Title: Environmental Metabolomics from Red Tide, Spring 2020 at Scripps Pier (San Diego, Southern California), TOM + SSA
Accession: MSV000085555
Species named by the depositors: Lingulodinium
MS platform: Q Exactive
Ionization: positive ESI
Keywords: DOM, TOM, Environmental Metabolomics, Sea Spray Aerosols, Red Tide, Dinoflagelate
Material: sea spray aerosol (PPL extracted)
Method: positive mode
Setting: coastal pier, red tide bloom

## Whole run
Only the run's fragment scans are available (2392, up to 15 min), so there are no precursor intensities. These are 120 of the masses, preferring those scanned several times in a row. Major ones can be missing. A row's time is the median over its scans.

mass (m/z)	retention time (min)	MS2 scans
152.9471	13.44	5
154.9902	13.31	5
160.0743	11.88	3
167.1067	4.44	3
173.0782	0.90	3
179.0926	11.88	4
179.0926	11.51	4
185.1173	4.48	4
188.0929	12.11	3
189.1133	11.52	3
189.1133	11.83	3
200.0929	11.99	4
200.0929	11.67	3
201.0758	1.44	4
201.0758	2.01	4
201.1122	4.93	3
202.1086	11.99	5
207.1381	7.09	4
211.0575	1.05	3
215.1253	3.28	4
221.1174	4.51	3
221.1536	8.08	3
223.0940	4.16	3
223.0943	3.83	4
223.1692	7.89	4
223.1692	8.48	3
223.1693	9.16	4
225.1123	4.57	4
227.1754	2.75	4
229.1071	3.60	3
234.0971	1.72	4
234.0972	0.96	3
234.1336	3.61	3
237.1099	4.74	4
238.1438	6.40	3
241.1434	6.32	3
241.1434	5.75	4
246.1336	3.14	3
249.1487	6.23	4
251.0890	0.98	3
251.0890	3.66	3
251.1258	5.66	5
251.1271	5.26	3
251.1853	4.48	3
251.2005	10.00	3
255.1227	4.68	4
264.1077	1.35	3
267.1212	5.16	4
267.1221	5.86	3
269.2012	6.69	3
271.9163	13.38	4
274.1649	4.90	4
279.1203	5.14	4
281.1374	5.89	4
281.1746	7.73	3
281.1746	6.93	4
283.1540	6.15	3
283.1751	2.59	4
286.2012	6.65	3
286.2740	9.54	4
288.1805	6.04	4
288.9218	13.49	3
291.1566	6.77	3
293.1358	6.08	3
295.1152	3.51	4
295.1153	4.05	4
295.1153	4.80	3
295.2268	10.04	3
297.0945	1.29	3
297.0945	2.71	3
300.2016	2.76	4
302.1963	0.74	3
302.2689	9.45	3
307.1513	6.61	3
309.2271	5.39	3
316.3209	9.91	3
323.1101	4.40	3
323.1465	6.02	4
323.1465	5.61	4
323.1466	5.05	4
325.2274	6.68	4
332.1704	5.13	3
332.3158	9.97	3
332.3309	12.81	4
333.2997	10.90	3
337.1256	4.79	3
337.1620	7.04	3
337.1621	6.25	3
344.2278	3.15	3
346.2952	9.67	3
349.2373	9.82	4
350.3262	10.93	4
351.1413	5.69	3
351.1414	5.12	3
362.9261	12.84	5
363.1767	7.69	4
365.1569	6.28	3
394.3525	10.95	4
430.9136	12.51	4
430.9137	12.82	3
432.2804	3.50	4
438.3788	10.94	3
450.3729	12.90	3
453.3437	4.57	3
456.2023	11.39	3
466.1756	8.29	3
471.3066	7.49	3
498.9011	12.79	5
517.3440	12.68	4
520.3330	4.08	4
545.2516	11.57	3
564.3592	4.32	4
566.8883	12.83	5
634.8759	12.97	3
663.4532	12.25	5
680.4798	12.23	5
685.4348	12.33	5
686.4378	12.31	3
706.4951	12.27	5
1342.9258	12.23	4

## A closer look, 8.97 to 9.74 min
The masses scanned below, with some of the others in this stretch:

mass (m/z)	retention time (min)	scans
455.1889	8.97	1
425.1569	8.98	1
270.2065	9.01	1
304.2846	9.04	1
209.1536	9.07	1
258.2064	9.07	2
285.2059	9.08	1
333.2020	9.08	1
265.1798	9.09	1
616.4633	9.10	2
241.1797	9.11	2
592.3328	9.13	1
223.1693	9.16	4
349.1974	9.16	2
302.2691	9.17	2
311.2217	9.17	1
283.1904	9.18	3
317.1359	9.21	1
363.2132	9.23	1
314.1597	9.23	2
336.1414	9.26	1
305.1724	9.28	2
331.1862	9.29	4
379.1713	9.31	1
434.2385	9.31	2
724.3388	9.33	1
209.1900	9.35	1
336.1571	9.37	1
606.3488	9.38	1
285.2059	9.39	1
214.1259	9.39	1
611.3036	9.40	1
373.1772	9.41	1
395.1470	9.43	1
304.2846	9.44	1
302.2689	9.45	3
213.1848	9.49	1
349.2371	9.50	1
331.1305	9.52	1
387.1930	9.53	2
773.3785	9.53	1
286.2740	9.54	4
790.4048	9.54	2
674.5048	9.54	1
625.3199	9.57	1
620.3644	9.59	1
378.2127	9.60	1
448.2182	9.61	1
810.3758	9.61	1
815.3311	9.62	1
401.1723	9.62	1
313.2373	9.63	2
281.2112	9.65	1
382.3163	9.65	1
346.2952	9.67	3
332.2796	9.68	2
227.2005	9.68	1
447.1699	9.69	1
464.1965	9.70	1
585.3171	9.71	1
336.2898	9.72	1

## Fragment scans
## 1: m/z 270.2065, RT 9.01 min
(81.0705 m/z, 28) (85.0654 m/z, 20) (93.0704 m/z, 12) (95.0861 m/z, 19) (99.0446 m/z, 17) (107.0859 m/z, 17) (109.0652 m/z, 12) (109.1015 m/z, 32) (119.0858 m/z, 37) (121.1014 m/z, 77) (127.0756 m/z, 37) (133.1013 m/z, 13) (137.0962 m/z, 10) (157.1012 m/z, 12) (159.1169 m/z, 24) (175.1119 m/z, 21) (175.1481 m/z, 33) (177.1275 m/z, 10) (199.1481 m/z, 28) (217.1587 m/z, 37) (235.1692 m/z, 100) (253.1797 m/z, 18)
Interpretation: Ion C15H28NO3+, likely [M+NH4]+ of C15H24O3; structure open.
Fragment ions:
253.1797 C15H25O3+
235.1692 C15H23O2+
217.1587 C15H21O+
199.1481 C15H19+
177.1275 C12H17O+
175.1481 C13H19+
175.1119 C12H15O+
159.1169 C12H15+
157.1012 C12H13+
137.0962 C9H13O+
133.1013 C10H13+
127.0756 C7H11O2+
119.0858 C9H11+
109.1015 C8H13+
109.0652 C7H9O+
107.0859 C8H11+
99.0446 C5H7O2+
95.0861 C7H11+
93.0704 C7H9+
85.0654 C5H9O+
81.0705 C6H9+

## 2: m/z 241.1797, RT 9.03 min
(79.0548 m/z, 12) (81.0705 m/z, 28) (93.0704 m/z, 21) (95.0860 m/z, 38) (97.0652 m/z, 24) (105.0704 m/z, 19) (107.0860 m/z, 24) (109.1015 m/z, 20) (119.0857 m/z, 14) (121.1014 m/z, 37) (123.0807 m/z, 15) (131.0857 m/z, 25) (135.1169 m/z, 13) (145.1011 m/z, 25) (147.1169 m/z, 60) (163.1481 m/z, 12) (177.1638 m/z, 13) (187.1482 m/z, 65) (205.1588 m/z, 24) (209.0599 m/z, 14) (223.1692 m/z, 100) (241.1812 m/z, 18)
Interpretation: Tentatively the lipid FA 14:2;O (C14H24O3, [M+H]+).
Fragment ions:
241.1812 C14H25O3+ (precursor)
223.1692 C14H23O2+
205.1588 C14H21O+
187.1482 C14H19+
177.1638 C13H21+
163.1481 C12H19+
147.1169 C11H15+
145.1011 C11H13+
135.1169 C10H15+
131.0857 C10H11+
119.0857 C9H11+
109.1015 C8H13+
107.0860 C8H11+
105.0704 C8H9+
97.0652 C6H9O+
95.0860 C7H11+
93.0704 C7H9+
81.0705 C6H9+
79.0548 C6H7+

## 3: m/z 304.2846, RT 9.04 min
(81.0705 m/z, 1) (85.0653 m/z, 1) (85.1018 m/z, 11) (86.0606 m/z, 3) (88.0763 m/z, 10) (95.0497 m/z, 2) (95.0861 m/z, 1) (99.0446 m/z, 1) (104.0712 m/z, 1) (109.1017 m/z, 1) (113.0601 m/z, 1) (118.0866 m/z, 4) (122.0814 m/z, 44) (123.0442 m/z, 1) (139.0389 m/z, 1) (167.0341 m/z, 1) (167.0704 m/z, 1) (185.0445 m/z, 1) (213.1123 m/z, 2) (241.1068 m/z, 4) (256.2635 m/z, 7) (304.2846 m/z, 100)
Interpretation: Composition C17H38NO3+; not identified further.
Fragment ions:
304.2846 C17H38NO3+ (precursor)
256.2635 C16H34NO+
122.0814 C4H12NO3+
118.0866 C5H12NO2+
88.0763 C4H10NO+
86.0606 C4H8NO+
85.1018 C6H13+

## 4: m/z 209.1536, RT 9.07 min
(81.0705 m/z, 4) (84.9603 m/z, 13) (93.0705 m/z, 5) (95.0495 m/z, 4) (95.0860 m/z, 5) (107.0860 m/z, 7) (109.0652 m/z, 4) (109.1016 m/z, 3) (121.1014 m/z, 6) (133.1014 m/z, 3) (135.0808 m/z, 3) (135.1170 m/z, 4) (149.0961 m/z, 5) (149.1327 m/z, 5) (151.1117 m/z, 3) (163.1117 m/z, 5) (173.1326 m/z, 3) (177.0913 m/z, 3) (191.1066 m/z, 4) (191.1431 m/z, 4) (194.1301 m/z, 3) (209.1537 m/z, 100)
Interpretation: Composition C13H21O2+; not identified further.
Fragment ions:
209.1537 C13H21O2+ (precursor)
194.1301 C12H18O2+•
191.1431 C13H19O+
173.1326 C13H17+
163.1117 C11H15O+
151.1117 C10H15O+
149.1327 C11H17+
149.0961 C10H13O+
135.1170 C10H15+
133.1014 C10H13+
109.1016 C8H13+
109.0652 C7H9O+
107.0860 C8H11+
95.0860 C7H11+
95.0495 C6H7O+
93.0705 C7H9+
81.0705 C6H9+

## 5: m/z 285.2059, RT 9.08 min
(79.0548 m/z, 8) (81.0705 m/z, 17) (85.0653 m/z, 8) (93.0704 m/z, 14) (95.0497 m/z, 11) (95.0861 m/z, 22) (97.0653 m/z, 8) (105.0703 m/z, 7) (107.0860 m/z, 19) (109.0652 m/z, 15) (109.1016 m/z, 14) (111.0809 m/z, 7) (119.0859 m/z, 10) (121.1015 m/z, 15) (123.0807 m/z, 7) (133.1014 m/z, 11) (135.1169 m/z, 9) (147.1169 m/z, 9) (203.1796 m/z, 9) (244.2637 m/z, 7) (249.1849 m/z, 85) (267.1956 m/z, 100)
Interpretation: Composition C16H29O4+; not identified further.
Fragment ions:
267.1956 C16H27O3+
249.1849 C16H25O2+
203.1796 C15H23+
147.1169 C11H15+
135.1169 C10H15+
133.1014 C10H13+
119.0859 C9H11+
111.0809 C7H11O+
109.1016 C8H13+
109.0652 C7H9O+
107.0860 C8H11+
105.0703 C8H9+
97.0653 C6H9O+
95.0861 C7H11+
95.0497 C6H7O+
93.0704 C7H9+
85.0653 C5H9O+
81.0705 C6H9+
79.0548 C6H7+

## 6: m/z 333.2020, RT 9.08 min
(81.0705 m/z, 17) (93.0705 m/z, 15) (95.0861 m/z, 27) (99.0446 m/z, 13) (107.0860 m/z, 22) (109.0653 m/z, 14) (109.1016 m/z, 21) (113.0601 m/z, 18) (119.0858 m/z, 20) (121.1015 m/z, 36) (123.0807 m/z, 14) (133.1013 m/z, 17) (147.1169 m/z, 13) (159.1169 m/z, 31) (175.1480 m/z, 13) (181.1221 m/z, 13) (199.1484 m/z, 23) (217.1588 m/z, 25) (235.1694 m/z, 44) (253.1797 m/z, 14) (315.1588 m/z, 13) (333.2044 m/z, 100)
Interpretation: Best ion formula, uncertain: C18H30NaO4+. Another ion of the same compound would help confirm this.
Fragment ions:
333.2044 C18H30NaO4+ (precursor)
235.1694 C15H23O2+
217.1588 C15H21O+
199.1484 C15H19+
181.1221 C11H17O2+
175.1480 C13H19+
159.1169 C12H15+
147.1169 C11H15+
133.1013 C10H13+
119.0858 C9H11+
113.0601 C6H9O2+
109.1016 C8H13+
109.0653 C7H9O+
107.0860 C8H11+
99.0446 C5H7O2+
95.0861 C7H11+
93.0705 C7H9+
81.0705 C6H9+

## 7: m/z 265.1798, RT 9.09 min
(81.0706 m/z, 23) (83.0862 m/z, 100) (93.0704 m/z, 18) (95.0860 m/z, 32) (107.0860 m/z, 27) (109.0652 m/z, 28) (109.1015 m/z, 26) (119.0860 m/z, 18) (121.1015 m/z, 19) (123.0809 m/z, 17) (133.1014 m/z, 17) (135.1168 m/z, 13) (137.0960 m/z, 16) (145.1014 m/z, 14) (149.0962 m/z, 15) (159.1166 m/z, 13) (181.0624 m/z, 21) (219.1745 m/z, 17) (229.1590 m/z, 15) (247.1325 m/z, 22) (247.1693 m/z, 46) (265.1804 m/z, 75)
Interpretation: Composition C16H25O3+; not identified further.
Fragment ions:
265.1804 C16H25O3+ (precursor)
247.1693 C16H23O2+
229.1590 C16H21O+
219.1745 C15H23O+
159.1166 C12H15+
149.0962 C10H13O+
145.1014 C11H13+
137.0960 C9H13O+
135.1168 C10H15+
133.1014 C10H13+
119.0860 C9H11+
109.1015 C8H13+
109.0652 C7H9O+
107.0860 C8H11+
95.0860 C7H11+
93.0704 C7H9+
83.0862 C6H11+
81.0706 C6H9+

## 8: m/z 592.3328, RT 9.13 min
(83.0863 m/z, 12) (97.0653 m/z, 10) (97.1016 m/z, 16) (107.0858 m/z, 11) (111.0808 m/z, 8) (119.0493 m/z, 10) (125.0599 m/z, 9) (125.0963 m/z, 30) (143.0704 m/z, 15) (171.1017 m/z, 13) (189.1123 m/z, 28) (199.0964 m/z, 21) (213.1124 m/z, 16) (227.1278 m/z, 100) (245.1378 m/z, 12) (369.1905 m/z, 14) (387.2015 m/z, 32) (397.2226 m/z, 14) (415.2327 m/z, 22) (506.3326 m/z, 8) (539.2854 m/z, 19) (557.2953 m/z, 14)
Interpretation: Best ion formula, uncertain: C28H50NO12+.
Fragment ions:
539.2854 C28H43O10+
506.3326 C25H48NO9+
415.2327 C21H35O8+
397.2226 C21H33O7+
387.2015 C19H31O8+
227.1278 C12H19O4+
213.1124 C11H17O4+
199.0964 C10H15O4+
189.1123 C9H17O4+
171.1017 C9H15O3+
143.0704 C7H11O3+
125.0963 C8H13O+
125.0599 C7H9O2+
119.0493 C8H7O+
111.0808 C7H11O+
107.0858 C8H11+
97.1016 C7H13+
97.0653 C6H9O+
83.0863 C6H11+

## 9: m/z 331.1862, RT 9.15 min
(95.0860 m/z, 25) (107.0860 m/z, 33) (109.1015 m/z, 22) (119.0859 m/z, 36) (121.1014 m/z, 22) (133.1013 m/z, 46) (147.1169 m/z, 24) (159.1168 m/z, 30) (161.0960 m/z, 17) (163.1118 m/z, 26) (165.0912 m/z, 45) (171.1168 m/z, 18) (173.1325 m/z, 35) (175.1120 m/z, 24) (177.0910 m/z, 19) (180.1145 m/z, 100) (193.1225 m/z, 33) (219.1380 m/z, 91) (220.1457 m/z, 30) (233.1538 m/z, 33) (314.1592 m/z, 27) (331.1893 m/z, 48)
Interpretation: Best ion formula, uncertain: C15H27N2O6+. Another ion of the same compound would help confirm this.
Fragment ions:
331.1893 C15H27N2O6+ (precursor)
220.1457 C14H20O2+•
219.1380 C14H19O2+
193.1225 C12H17O2+
180.1145 C11H16O2+•
177.0910 C11H13O2+
175.1120 C12H15O+
173.1325 C13H17+
171.1168 C13H15+
165.0912 C10H13O2+
163.1118 C11H15O+
161.0960 C11H13O+
159.1168 C12H15+
147.1169 C11H15+
133.1013 C10H13+
119.0859 C9H11+
109.1015 C8H13+
107.0860 C8H11+
95.0860 C7H11+

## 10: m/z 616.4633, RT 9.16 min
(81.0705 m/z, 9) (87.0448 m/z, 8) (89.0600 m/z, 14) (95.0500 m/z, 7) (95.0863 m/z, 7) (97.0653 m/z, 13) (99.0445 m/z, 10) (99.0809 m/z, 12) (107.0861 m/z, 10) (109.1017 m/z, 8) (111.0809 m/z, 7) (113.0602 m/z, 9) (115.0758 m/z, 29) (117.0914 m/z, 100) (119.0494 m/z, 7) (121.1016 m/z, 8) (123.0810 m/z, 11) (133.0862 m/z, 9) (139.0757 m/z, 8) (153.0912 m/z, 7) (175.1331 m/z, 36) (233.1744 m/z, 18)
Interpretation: Tentatively PPG (10), CC(O)COC(C)COC(C)COC(C)COC(C)COC(C)COC(C)COC(C)COC(C)COC(C)CO (C30H62O11, [M+NH4]+).
Fragment ions:
175.1331 C9H19O3+
153.0912 C9H13O2+
139.0757 C8H11O2+
133.0862 C6H13O3+
119.0494 C8H7O+
117.0914 C6H13O2+
115.0758 C6H11O2+
113.0602 C6H9O2+
111.0809 C7H11O+
109.1017 C8H13+
107.0861 C8H11+
99.0809 C6H11O+
99.0445 C5H7O2+
97.0653 C6H9O+
95.0863 C7H11+
95.0500 C6H7O+
89.0600 C4H9O2+
87.0448 C4H7O2+
81.0705 C6H9+
Candidates for C30H62O11 [M+NH4]+, with the chance of each:
PPG (10), CC(O)COC(C)COC(C)COC(C)COC(C)COC(C)COC(C)COC(C)COC(C)COC(C)CO (65%)
CC(O)COC(C)COC(C)COC(C)COC(C)COCC(C)OCC(C)OCC(C)OCC(C)OCC(C)O (7%)
something else (28%)

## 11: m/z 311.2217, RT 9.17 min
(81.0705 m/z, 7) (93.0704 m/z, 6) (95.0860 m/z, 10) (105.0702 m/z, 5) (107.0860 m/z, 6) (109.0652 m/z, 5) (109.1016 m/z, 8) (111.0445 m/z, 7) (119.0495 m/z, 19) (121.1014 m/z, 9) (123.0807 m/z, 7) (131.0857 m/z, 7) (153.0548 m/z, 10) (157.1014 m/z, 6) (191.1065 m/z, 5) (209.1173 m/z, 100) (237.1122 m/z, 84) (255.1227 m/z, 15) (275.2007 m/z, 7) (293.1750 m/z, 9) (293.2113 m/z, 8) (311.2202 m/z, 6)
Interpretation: Composition C18H31O4+; not identified further.
Fragment ions:
311.2202 C18H31O4+ (precursor)
293.2113 C18H29O3+
275.2007 C18H27O2+
209.1173 C12H17O3+
157.1014 C12H13+
153.0548 C8H9O3+
131.0857 C10H11+
119.0495 C8H7O+
111.0445 C6H7O2+
109.1016 C8H13+
109.0652 C7H9O+
107.0860 C8H11+
105.0702 C8H9+
95.0860 C7H11+
93.0704 C7H9+
81.0705 C6H9+

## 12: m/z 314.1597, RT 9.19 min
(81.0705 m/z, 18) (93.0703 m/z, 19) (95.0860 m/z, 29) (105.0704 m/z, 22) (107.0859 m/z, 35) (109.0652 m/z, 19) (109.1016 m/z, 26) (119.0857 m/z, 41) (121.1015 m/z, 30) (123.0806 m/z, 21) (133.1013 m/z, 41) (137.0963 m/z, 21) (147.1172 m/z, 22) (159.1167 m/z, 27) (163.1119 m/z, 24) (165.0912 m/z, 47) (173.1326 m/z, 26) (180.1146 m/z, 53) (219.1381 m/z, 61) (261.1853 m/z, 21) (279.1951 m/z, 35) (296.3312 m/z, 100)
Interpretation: Ion C15H24NO6+, likely [M+NH4]+ of C15H20O6; structure open. This scan alone may not settle the call.
Fragment ions:
219.1381 C14H19O2+
180.1146 C11H16O2+•
173.1326 C13H17+
165.0912 C10H13O2+
163.1119 C11H15O+
159.1167 C12H15+
147.1172 C11H15+
137.0963 C9H13O+
133.1013 C10H13+
119.0857 C9H11+
109.1016 C8H13+
109.0652 C7H9O+
107.0859 C8H11+
105.0704 C8H9+
95.0860 C7H11+
93.0703 C7H9+
81.0705 C6H9+

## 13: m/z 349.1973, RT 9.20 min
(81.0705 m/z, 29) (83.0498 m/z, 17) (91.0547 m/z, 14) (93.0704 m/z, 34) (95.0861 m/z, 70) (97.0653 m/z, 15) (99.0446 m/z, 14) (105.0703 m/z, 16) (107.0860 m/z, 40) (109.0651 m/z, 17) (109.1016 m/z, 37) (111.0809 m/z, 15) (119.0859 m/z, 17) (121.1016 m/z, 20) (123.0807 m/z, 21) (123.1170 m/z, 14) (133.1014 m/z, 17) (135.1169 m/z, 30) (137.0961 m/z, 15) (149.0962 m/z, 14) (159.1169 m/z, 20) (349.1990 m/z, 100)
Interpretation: Low-mass fragments fit 159.1169 C12H15+, 135.1169 C10H15+, 133.1014 C10H13+, 123.1170 C9H15+, 119.0859 C9H11+, 111.0809 C7H11O+, 109.1016 C8H13+, 109.0651 C7H9O+, 107.0860 C8H11+, 105.0703 C8H9+, 99.0446 C5H7O2+, 97.0653 C6H9O+, 95.0861 C7H11+, 93.0704 C7H9+, 91.0547 C7H7+, 83.0498 C5H7O+, 81.0705 C6H9+. Often a marker: 91.0547 (benzyl or tropylium); isomers are possible. Formula candidates: C15H29N2O7+, score 0.44.

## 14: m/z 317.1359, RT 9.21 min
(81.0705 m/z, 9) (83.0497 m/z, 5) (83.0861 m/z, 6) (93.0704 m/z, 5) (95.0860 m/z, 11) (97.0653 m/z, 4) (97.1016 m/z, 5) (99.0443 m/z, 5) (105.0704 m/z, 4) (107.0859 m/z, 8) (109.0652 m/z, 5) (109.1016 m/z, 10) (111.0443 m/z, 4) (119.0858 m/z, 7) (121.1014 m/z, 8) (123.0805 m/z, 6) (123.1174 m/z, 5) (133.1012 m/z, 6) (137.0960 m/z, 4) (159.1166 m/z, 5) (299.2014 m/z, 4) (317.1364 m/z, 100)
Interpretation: Ion C16H22NaO5+, likely [M+Na]+ of C16H22O5; structure open. This scan alone may not settle the call.
Fragment ions:
317.1364 C16H22NaO5+ (precursor)
159.1166 C12H15+
137.0960 C9H13O+
133.1012 C10H13+
123.1174 C9H15+
119.0858 C9H11+
111.0443 C6H7O2+
109.1016 C8H13+
109.0652 C7H9O+
107.0859 C8H11+
105.0704 C8H9+
99.0443 C5H7O2+
97.1016 C7H13+
97.0653 C6H9O+
95.0860 C7H11+
93.0704 C7H9+
83.0861 C6H11+
83.0497 C5H7O+
81.0705 C6H9+

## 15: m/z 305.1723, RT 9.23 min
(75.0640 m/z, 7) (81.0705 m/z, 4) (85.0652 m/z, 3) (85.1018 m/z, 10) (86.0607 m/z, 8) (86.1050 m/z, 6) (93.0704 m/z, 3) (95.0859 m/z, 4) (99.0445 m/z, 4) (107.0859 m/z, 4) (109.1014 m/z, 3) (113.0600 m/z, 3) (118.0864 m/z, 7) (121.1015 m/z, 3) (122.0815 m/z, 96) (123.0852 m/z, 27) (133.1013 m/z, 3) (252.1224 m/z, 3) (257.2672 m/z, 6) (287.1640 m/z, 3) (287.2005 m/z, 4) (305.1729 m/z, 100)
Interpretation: Composition C16H26NaO4+; not identified further. Another ion of the same compound would help confirm this.

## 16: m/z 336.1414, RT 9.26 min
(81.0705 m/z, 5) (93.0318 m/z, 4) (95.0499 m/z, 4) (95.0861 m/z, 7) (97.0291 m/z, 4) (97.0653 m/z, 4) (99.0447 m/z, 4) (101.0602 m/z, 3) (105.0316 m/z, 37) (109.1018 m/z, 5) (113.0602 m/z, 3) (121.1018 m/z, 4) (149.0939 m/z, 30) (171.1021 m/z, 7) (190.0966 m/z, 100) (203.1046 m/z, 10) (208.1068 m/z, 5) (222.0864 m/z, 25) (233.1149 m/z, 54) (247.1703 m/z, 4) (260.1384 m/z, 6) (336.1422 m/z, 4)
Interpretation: Ion C15H23NNaO6+, likely [M+Na]+ of C15H23NO6; structure open.
Fragment ions:
336.1422 C15H23NNaO6+ (precursor)
233.1149 C12H18NaO3+
203.1046 C11H16NaO2+
171.1021 C9H15O3+
149.0939 C8H14NaO+
109.1018 C8H13+
105.0316 C5H6NaO+
95.0861 C7H11+
95.0499 C6H7O+
81.0705 C6H9+

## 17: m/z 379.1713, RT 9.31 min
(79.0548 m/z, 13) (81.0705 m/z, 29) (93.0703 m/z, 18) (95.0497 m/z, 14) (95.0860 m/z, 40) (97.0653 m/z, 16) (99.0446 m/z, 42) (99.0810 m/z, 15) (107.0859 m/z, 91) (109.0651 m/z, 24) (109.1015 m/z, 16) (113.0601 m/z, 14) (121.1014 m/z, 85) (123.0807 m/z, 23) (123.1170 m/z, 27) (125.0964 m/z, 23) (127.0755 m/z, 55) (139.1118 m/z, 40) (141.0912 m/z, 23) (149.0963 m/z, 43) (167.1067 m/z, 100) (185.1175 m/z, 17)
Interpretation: Best ion formula, uncertain: C18H28NaO7+. Another ion of the same compound would help confirm this.
Fragment ions:
185.1175 C10H17O3+
167.1067 C10H15O2+
149.0963 C10H13O+
141.0912 C8H13O2+
139.1118 C9H15O+
127.0755 C7H11O2+
125.0964 C8H13O+
123.1170 C9H15+
113.0601 C6H9O2+
109.1015 C8H13+
109.0651 C7H9O+
107.0859 C8H11+
99.0810 C6H11O+
99.0446 C5H7O2+
97.0653 C6H9O+
95.0860 C7H11+
95.0497 C6H7O+
93.0703 C7H9+
81.0705 C6H9+
79.0548 C6H7+

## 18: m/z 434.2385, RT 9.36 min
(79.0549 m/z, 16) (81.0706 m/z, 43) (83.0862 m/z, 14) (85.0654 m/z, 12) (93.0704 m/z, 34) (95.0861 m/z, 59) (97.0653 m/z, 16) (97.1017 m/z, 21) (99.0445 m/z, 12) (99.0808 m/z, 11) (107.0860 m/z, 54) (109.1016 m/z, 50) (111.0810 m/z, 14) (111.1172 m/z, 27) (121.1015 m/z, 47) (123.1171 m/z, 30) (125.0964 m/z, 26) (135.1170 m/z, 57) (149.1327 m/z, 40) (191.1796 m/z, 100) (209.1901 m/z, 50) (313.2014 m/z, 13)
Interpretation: Formula candidates: C20H36NO9+, score 0.86. If right, neutral C20H32O9, [M+NH4]+. Assuming C20H36NO9+: assigned product ions: 313.2014 C17H29O5+, 209.1901 C14H25O+, 191.1796 C14H23+, 149.1327 C11H17+, 135.1170 C10H15+, 125.0964 C8H13O+, 123.1171 C9H15+, 111.1172 C8H15+, 111.0810 C7H11O+, 109.1016 C8H13+, 107.0860 C8H11+, 99.0808 C6H11O+, 99.0445 C5H7O2+, 97.1017 C7H13+, 97.0653 C6H9O+, 95.0861 C7H11+, 93.0704 C7H9+, 85.0654 C5H9O+, 83.0862 C6H11+, 81.0706 C6H9+, 79.0549 C6H7+.

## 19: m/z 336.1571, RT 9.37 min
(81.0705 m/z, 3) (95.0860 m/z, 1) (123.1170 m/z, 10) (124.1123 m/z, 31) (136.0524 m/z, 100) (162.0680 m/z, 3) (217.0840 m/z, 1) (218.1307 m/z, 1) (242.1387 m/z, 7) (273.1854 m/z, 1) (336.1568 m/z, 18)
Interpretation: Best ion formula, uncertain: C15H27ClNO5+.
Fragment ions:
336.1568 C15H27ClNO5+ (precursor)
242.1387 C12H20NO4+
136.0524 C5H11ClNO+
124.1123 C8H14N+
123.1170 C9H15+
Candidates for C15H26ClNO5 [M+H]+, with the chance of each:
CC1(C)CC(OC(=O)CCC(=O)O)CC(C)(C)N1OCCCl (in silico) (15%)
something else (85%)

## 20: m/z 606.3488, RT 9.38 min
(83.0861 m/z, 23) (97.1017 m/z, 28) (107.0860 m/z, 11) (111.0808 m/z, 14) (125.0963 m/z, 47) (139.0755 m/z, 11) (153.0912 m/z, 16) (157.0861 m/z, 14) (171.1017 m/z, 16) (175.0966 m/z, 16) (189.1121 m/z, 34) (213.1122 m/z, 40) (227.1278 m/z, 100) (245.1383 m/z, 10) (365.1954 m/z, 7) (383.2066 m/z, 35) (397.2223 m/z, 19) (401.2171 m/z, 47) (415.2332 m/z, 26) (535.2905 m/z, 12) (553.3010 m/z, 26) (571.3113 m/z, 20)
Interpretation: Best ion formula, uncertain: C29H52NO12+.
Fragment ions:
571.3113 C29H47O11+
553.3010 C29H45O10+
535.2905 C29H43O9+
415.2332 C21H35O8+
401.2171 C20H33O8+
397.2223 C21H33O7+
383.2066 C20H31O7+
245.1383 C12H21O5+
227.1278 C12H19O4+
213.1122 C11H17O4+
189.1121 C9H17O4+
175.0966 C8H15O4+
171.1017 C9H15O3+
157.0861 C8H13O3+
153.0912 C9H13O2+
139.0755 C8H11O2+
125.0963 C8H13O+
111.0808 C7H11O+
107.0860 C8H11+
97.1017 C7H13+
83.0861 C6H11+

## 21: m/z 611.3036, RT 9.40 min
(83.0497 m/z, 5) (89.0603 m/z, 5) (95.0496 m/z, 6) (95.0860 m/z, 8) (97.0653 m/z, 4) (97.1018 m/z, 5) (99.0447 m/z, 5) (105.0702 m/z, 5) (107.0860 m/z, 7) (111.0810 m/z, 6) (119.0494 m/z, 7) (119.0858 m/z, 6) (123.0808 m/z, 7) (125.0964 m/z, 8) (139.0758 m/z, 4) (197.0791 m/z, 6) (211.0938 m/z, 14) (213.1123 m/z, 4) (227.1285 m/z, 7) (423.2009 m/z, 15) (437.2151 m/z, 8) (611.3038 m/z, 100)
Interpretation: Best ion formula, uncertain: C29H48NaO12+.
Fragment ions:
611.3038 C29H48NaO12+ (precursor)
437.2151 C21H34NaO8+
423.2009 C20H32NaO8+
227.1285 C12H19O4+
213.1123 C11H17O4+
197.0791 C8H14NaO4+
139.0758 C8H11O2+
125.0964 C8H13O+
119.0858 C9H11+
119.0494 C8H7O+
111.0810 C7H11O+
107.0860 C8H11+
105.0702 C8H9+
99.0447 C5H7O2+
97.1018 C7H13+
97.0653 C6H9O+
95.0860 C7H11+
95.0496 C6H7O+
89.0603 C4H9O2+
83.0497 C5H7O+

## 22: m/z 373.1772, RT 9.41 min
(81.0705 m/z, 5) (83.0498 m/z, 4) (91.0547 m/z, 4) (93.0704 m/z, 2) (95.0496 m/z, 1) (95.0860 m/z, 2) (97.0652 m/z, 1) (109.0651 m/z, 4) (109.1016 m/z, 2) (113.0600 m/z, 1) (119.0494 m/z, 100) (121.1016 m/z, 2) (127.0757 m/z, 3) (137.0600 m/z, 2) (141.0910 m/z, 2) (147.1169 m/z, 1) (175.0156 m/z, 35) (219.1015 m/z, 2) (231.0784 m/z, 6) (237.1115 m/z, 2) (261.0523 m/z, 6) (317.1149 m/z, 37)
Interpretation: Best ion formula, uncertain: C20H30KO4+. Another ion of the same compound would help confirm this.
Fragment ions:
317.1149 C16H22KO4+
261.0523 C12H14KO4+
231.0784 C12H16KO2+
175.0156 C8H8KO2+
119.0494 C8H7O+
81.0705 C6H9+

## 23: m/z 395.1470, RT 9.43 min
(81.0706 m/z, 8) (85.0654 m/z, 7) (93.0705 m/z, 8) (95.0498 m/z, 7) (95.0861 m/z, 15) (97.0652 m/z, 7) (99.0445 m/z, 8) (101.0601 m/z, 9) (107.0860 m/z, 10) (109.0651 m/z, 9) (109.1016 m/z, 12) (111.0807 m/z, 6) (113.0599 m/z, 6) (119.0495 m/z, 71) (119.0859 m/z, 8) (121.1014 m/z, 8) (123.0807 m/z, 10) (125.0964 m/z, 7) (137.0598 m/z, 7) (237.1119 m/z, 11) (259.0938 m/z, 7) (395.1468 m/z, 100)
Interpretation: Best ion formula, uncertain: C21H24NaO6+.
Fragment ions:
395.1468 C21H24NaO6+ (precursor)
137.0598 C8H9O2+
125.0964 C8H13O+
119.0859 C9H11+
119.0495 C8H7O+
113.0599 C6H9O2+
111.0807 C7H11O+
109.1016 C8H13+
109.0651 C7H9O+
107.0860 C8H11+
101.0601 C5H9O2+
99.0445 C5H7O2+
97.0652 C6H9O+
95.0861 C7H11+
95.0498 C6H7O+
93.0705 C7H9+
85.0654 C5H9O+
81.0706 C6H9+

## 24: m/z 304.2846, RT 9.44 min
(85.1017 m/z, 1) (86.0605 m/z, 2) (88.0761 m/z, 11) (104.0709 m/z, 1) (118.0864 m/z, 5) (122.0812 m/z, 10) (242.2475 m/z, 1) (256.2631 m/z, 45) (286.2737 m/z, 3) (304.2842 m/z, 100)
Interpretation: Composition C17H38NO3+; not identified further.

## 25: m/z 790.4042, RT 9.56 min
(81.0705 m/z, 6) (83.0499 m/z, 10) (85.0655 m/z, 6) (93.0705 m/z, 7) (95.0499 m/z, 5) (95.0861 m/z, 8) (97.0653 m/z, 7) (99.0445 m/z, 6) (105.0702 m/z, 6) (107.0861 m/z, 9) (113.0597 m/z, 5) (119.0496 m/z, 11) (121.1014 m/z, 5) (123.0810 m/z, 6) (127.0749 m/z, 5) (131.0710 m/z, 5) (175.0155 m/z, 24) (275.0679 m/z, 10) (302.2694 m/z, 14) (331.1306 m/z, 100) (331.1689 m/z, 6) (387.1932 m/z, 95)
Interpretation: Low-mass fragments fit 131.0710 C6H11O3+, 107.0861 C8H11+, 105.0702 C8H9+, 99.0445 C5H7O2+, 97.0653 C6H9O+, 95.0861 C7H11+, 95.0499 C6H7O+, 93.0705 C7H9+, 85.0655 C5H9O+, 83.0499 C5H7O+, 81.0705 C6H9+.

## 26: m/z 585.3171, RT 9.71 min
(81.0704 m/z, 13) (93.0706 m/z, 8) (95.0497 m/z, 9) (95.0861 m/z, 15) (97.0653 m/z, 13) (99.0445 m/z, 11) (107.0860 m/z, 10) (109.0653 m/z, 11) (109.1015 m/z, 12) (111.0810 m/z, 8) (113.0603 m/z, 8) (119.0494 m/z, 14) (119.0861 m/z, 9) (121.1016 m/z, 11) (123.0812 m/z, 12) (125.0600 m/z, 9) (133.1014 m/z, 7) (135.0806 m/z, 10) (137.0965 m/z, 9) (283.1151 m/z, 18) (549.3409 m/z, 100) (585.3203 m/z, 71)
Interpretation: Mass differences fit HCl to 549.3409. Low-mass fragments fit 137.0965 C9H13O+, 133.1014 C10H13+, 125.0600 C7H9O2+, 119.0861 C9H11+, 113.0603 C6H9O2+, 111.0810 C7H11O+, 109.1015 C8H13+, 109.0653 C7H9O+, 107.0860 C8H11+, 99.0445 C5H7O2+, 97.0653 C6H9O+, 95.0861 C7H11+, 95.0497 C6H7O+, 93.0706 C7H9+, 81.0704 C6H9+.

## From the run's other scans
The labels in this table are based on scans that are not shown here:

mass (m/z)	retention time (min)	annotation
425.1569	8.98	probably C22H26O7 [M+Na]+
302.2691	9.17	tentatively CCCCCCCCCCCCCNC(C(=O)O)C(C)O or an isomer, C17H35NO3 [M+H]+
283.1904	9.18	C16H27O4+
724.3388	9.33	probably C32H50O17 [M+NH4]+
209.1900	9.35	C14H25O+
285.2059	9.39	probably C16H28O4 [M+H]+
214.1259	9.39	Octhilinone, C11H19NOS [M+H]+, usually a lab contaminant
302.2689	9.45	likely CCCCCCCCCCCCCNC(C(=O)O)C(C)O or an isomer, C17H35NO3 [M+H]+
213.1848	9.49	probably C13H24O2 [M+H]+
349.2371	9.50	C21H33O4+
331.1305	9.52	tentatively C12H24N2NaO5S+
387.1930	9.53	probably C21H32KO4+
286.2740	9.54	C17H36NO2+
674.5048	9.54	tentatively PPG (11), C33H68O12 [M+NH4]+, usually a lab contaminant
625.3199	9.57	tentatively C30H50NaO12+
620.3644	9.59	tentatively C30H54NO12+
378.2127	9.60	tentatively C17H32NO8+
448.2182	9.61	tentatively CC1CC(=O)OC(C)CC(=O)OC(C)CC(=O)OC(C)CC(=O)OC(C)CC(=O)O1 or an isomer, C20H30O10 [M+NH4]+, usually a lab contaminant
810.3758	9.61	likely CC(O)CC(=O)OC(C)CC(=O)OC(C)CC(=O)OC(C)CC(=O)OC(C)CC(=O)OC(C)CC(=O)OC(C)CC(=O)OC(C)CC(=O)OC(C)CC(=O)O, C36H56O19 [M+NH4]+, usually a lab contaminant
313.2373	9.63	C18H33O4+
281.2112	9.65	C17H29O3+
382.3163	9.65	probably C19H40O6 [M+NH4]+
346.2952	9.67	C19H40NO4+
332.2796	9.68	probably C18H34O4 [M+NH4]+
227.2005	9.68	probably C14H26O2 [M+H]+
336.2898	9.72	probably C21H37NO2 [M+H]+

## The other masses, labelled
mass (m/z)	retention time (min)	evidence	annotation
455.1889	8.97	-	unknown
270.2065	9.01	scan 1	probably C15H24O3 [M+NH4]+
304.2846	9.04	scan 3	C17H38NO3+
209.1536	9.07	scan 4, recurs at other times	C13H21O2+ (perhaps background, or a peak's tail)
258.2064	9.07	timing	probably [M+NH4]+ of the molecule that gives 241.1797 (tentatively FA 14:2;O)
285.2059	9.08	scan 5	C16H29O4+
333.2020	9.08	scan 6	tentatively C18H30NaO4+
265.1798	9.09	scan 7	C16H25O3+
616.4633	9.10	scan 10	tentatively PPG (10), C30H62O11 [M+NH4]+, usually a lab contaminant
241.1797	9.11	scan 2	tentatively FA 14:2;O, C14H24O3 [M+H]+
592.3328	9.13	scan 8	tentatively C28H50NO12+
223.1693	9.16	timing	probably [M+H-H2O]+ of the molecule that gives 241.1797 (tentatively FA 14:2;O)
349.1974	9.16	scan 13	unknown
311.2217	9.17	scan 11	C18H31O4+
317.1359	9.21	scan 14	probably C16H22O5 [M+Na]+
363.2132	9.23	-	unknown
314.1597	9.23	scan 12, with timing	probably [M+H]+ of the molecule that gives 336.1414 (C15H23NO6)
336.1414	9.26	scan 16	probably C15H23NO6 [M+Na]+
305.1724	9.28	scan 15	probably C16H26NaO4+
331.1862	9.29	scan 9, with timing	probably [M+NH4]+ of the molecule that gives 336.1414 (C15H23NO6)
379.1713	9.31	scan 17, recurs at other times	tentatively C18H28NaO7+ (perhaps background, or a peak's tail)
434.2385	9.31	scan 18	unknown
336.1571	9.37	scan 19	tentatively C15H27ClNO5+
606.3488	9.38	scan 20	tentatively C29H52NO12+
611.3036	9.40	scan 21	tentatively C29H48NaO12+
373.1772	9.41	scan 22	tentatively C20H30KO4+
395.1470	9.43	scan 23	tentatively C21H24NaO6+
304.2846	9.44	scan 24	probably C17H38NO3+
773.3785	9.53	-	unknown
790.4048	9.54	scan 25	unknown
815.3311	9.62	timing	probably [M+Na]+ of the molecule that gives 810.3758 (C36H56O19), usually a lab contaminant
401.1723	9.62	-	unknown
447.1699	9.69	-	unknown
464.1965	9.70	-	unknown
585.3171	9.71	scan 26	unknown

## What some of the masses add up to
- At 9.11 min, 3 masses probably come from one molecule, tentatively FA 14:2;O (C14H24O3): 241.1797 [M+H]+, 258.2064 [M+NH4]+ and 223.1693 [M+H-H2O]+.
- At 9.26 min, 3 masses probably come from one molecule, C15H23NO6: 336.1414 [M+Na]+, 314.1597 [M+H]+ and 331.1862 [M+NH4]+.
- At 9.61 min, 2 masses probably come from one molecule, likely CC(O)CC(=O)OC(C)CC(=O)OC(C)CC(=O)OC(C)CC(=O)OC(C)CC(=O)OC(C)CC(=O)OC(C)CC(=O)OC(C)CC(=O)OC(C)CC(=O)O (C36H56O19), usually a lab contaminant: 810.3758 [M+NH4]+ and 815.3311 [M+Na]+.